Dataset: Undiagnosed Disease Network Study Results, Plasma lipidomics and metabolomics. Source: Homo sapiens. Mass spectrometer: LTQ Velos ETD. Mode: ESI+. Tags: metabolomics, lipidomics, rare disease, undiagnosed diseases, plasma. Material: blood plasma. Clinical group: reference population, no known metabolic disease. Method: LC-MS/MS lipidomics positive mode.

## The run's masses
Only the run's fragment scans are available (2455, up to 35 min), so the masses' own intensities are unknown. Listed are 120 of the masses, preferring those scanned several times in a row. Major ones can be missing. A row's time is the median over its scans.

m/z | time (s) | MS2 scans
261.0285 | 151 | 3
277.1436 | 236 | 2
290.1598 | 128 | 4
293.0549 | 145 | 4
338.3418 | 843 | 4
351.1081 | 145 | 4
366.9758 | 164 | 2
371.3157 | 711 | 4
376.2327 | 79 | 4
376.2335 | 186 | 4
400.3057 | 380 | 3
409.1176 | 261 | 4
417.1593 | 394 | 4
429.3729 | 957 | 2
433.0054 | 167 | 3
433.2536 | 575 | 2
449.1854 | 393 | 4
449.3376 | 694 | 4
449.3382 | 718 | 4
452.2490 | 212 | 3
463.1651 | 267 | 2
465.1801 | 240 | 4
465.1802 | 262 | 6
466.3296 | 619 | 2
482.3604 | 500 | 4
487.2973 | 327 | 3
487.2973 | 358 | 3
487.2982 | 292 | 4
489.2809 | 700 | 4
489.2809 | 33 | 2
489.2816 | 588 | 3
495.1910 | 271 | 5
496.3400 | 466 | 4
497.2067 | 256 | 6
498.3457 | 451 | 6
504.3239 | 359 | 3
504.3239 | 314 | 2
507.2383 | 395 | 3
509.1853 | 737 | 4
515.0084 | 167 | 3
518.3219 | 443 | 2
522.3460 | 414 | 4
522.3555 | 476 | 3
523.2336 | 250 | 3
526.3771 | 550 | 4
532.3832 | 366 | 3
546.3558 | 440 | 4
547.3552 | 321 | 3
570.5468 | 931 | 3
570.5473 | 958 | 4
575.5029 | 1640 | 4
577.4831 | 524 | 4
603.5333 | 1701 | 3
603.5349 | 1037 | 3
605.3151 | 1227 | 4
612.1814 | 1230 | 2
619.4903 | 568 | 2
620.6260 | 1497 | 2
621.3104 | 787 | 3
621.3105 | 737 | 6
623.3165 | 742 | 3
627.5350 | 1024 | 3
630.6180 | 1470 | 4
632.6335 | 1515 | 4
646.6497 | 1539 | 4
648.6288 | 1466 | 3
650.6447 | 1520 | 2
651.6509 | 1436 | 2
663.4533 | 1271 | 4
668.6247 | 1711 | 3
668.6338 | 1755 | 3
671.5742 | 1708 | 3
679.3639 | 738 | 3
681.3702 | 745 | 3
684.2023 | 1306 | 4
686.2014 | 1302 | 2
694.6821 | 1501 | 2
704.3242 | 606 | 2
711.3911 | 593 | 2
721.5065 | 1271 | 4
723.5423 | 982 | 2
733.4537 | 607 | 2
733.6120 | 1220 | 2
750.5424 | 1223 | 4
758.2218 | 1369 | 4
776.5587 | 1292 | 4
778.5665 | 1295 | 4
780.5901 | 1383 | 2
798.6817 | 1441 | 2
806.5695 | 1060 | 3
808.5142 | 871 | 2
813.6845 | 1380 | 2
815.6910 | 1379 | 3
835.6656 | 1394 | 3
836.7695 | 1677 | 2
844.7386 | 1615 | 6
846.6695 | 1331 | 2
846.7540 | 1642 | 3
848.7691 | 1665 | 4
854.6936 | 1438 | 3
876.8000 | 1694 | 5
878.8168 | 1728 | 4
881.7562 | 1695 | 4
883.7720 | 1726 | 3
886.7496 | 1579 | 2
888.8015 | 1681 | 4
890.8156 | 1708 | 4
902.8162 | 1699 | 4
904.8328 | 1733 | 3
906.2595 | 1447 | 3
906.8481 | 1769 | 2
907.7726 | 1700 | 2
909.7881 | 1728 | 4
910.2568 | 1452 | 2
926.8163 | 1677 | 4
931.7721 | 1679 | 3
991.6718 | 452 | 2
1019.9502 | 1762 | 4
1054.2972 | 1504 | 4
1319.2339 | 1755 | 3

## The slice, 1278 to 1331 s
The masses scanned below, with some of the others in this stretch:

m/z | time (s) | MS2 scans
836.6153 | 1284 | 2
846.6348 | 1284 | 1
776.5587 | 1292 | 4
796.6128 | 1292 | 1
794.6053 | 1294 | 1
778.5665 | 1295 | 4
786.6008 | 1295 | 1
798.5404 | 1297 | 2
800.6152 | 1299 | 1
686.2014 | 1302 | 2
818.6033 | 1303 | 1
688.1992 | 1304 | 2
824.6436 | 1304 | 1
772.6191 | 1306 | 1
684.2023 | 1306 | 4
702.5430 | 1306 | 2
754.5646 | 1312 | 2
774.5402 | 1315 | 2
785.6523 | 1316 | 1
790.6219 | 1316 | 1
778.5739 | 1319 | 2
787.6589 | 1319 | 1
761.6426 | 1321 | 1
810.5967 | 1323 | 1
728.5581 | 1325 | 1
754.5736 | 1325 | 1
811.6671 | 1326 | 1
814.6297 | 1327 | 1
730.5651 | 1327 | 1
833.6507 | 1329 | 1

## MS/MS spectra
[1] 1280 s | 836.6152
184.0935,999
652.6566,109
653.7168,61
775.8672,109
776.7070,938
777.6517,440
Tentative composition C48H87NO8P+. This scan alone may not settle the call.

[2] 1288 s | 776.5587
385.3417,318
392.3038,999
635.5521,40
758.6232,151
A weak lead: PE 40:5, C45H80NO8P, [M+H-H2O]+.
Fragment ions: 635.5521 C40H76O3P+

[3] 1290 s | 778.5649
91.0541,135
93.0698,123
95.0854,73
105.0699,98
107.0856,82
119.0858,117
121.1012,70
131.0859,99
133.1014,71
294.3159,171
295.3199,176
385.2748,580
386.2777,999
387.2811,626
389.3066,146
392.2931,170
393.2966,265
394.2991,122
Low-mass fragments fit 133.1014 C10H13+, 131.0859 C10H11+, 121.1012 C9H13+, 119.0858 C9H11+, 107.0856 C8H11+, 105.0699 C8H9+, 95.0854 C7H11+, 93.0698 C7H9+, 91.0541 C7H7+.

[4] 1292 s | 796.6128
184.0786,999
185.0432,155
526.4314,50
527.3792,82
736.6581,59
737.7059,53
Tentative composition C46H85NO7P+. What was isolated is the M+2 isotope of that ion.

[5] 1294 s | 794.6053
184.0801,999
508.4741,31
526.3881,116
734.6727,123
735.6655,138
Tentative composition C46H85NO7P+. This scan alone may not settle the call.

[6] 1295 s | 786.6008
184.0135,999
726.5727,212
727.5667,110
Tentative composition C44H85NO8P+. This scan alone may not settle the call.
Fragment ions: 727.5667 C42H80O7P+

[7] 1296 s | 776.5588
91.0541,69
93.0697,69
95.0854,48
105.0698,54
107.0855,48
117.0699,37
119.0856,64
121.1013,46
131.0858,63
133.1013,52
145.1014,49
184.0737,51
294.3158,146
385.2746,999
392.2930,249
The ion is C45H79NO7P+. Class: Glycerophospholipids.
Fragment ions: 91.0541 C7H7+; 93.0697 C7H9+; 95.0854 C7H11+; 105.0698 C8H9+; 107.0855 C8H11+; 119.0856 C9H11+; 121.1013 C9H13+; 131.0858 C10H11+; 133.1013 C10H13+; 145.1014 C11H13+; 184.0737 C5H15NO4P+; 294.3158 C20H40N+; 385.2746 C25H37O3+; 392.2930 C20H43NO4P+

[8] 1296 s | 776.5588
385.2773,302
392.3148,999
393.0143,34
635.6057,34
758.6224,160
Tentative composition C45H79NO7P+. This scan alone may not settle the call.
Fragment ions: 385.2773 C28H35N+•; 392.3148 C24H42NO3+

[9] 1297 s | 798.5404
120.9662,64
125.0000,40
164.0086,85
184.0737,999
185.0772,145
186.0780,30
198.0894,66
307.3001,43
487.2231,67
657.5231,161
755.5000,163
Tentative composition C45H78NNaO7P+. Class: Glycerophospholipids.
Fragment ions: 164.0086 C2H8NNaO4P+; 307.3001 C21H39O+; 487.2231 C25H37NaO6P+; 755.5000 C43H73NaO7P+

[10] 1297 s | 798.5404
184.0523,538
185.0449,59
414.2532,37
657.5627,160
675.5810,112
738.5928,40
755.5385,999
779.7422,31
Probably PE O-40:7, C45H78NO7P, as [M+Na]+. This scan alone may not settle the call.
Fragment ions: 755.5385 C44H77NaO6P+

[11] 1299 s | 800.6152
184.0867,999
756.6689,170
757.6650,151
Tentative composition C45H87NO8P+. Class: Glycerophospholipids.

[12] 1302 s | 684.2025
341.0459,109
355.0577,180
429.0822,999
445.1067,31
Likely siloxane background ion. This scan alone may not settle the call.

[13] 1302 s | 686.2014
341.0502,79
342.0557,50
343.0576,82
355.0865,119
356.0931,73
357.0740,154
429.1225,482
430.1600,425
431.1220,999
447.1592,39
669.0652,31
Likely siloxane background ion. This scan alone may not settle the call.

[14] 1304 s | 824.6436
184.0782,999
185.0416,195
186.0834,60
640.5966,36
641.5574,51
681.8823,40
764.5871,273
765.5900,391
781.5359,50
Tentative composition C48H89NO7P+. What was isolated is the M+2 isotope of that ion.

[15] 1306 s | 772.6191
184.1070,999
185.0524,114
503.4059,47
Tentative composition C44H87NO7P+. This scan alone may not settle the call. Some main peaks are unassigned, so the spectrum may be mixed.

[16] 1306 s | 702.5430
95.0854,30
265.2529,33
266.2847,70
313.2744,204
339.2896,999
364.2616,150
C39H77NO7P+; most likely C39H76NO7P as [M+H]+. No structure assigned. Class: Glycerophospholipids.
Fragment ions: 266.2847 C18H36N+; 313.2744 C19H37O3+; 339.2896 C21H39O3+; 364.2616 C18H39NO4P+

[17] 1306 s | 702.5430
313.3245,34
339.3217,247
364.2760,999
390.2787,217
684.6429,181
The ion is C39H77NO7P+. Class: Glycerophospholipids. This scan alone may not settle the call.
Fragment ions: 390.2787 C20H41NO4P+

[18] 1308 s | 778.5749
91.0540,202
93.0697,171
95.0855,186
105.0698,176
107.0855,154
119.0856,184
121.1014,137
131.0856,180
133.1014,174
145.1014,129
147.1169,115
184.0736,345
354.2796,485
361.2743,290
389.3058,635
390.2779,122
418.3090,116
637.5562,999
The ion is C45H81NO7P+. Class: Glycerophospholipids.
Fragment ions: 91.0540 C7H7+; 93.0697 C7H9+; 95.0855 C7H11+; 105.0698 C8H9+; 107.0855 C8H11+; 119.0856 C9H11+; 121.1014 C9H13+; 131.0856 C10H11+; 133.1014 C10H13+; 145.1014 C11H13+; 147.1169 C11H15+; 184.0736 C5H15NO4P+; 354.2796 C24H36NO+; 361.2743 C23H37O3+; 389.3058 C25H41O3+; 418.3090 C22H45NO4P+; 637.5562 C43H73O3+

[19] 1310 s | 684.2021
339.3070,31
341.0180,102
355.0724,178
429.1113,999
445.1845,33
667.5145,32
Likely siloxane background ion. This scan alone may not settle the call.

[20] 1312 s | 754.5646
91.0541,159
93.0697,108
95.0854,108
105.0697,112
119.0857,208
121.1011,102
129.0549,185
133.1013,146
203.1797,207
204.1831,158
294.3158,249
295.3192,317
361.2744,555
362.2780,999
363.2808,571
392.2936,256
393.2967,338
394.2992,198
Low-mass fragments fit 133.1013 C10H13+, 129.0549 C6H9O3+, 121.1011 C9H13+, 119.0857 C9H11+, 105.0697 C8H9+, 95.0854 C7H11+, 93.0697 C7H9+, 91.0541 C7H7+.

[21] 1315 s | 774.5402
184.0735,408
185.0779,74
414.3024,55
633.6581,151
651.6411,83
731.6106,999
Tentative composition C43H78NNaO7P+. This scan alone may not settle the call. Some main peaks are unassigned, so the spectrum may be mixed.

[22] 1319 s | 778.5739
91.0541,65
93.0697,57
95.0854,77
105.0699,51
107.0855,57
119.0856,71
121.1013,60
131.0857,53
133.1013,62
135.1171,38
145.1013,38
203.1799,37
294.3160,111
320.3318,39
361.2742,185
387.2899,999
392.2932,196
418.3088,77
The ion is C45H81NO7P+.
Fragment ions: 91.0541 C7H7+; 93.0697 C7H9+; 95.0854 C7H11+; 105.0699 C8H9+; 107.0855 C8H11+; 119.0856 C9H11+; 121.1013 C9H13+; 131.0857 C10H11+; 133.1013 C10H13+; 294.3160 C20H40N+; 361.2742 C23H37O3+; 387.2899 C25H39O3+; 392.2932 C20H43NO4P+; 418.3088 C22H45NO4P+

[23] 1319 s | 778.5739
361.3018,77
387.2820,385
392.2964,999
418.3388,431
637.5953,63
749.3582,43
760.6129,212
C45H81NO7P+; most likely C45H80NO7P as [M+H]+. No structure assigned. Class: Glycerophospholipids.
Fragment ions: 392.2964 C27H38NO+

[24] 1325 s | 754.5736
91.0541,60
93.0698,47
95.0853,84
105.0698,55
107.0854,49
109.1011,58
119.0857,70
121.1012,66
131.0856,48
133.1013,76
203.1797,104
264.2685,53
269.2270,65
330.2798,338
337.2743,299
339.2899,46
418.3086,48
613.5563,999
[M+H]+ of PE O-38:4, C43H80NO7P.
Fragment ions: 91.0541 C7H7+; 93.0698 C7H9+; 95.0853 C7H11+; 105.0698 C8H9+; 107.0854 C8H11+; 109.1011 C8H13+; 119.0857 C9H11+; 121.1012 C9H13+; 131.0856 C10H11+; 133.1013 C10H13+; 203.1797 C15H23+; 264.2685 C18H34N+; 269.2270 C20H29+; 330.2798 C22H36NO+; 337.2743 C21H37O3+; 339.2899 C21H39O3+; 418.3086 C22H45NO4P+; 613.5563 C41H73O3+

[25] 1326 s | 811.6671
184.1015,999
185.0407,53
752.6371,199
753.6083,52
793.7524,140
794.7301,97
A weak lead: SM 42:3;O2, C47H91N2O6P, [M+H]+.

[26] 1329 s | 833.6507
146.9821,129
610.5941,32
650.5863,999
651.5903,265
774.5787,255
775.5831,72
Appears at about the same time as scan 25, and together they fit one molecule, C47H91N2O6P, as [M+H]+ there and [M+Na]+ here. The ion is then C47H91N2NaO6P+.
Fragment ions: 146.9821 C2H5NaO4P+; 774.5787 C44H82NNaO6P+

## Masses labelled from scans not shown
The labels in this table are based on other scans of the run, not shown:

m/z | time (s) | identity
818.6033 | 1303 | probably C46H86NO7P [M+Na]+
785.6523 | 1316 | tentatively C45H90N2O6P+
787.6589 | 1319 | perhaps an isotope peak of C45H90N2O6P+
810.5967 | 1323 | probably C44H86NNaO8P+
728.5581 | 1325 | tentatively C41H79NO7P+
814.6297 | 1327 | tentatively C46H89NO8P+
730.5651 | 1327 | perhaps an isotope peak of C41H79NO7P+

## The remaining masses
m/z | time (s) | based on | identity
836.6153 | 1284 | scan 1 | tentatively C48H87NO8P+
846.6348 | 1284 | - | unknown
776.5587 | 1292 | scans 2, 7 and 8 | tentatively PE 40:5, C45H80NO8P [M+H-H2O]+
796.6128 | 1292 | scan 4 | perhaps an isotope peak of C46H85NO7P+
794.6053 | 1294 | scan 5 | tentatively C46H85NO7P+
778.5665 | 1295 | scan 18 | C45H81NO7P+
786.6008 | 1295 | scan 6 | tentatively C44H85NO8P+
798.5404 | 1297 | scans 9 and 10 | likely PE O-40:7, C45H78NO7P [M+Na]+
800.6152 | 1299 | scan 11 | tentatively C45H87NO8P+
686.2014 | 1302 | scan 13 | probably a siloxane background ion
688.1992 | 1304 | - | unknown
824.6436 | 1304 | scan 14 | perhaps an isotope peak of C48H89NO7P+
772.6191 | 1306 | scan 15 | tentatively C44H87NO7P+ (the spectrum may be mixed)
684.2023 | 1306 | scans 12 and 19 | probably a siloxane background ion
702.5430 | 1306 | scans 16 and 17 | probably C39H76NO7P [M+H]+
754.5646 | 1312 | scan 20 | unknown
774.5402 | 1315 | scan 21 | tentatively C43H78NNaO7P+ (the spectrum may be mixed)
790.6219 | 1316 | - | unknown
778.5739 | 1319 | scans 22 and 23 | probably C45H80NO7P [M+H]+
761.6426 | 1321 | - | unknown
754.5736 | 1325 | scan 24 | PE O-38:4, C43H80NO7P [M+H]+
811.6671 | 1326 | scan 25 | tentatively SM 42:3;O2, C47H91N2O6P [M+H]+
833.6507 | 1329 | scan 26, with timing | probably [M+Na]+ of the molecule that gives 811.6671 (tentatively SM 42:3;O2)

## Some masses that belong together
- At 1326 s, 2 masses probably come from one molecule, tentatively SM 42:3;O2 (C47H91N2O6P): 811.6671 [M+H]+ and 833.6507 [M+Na]+.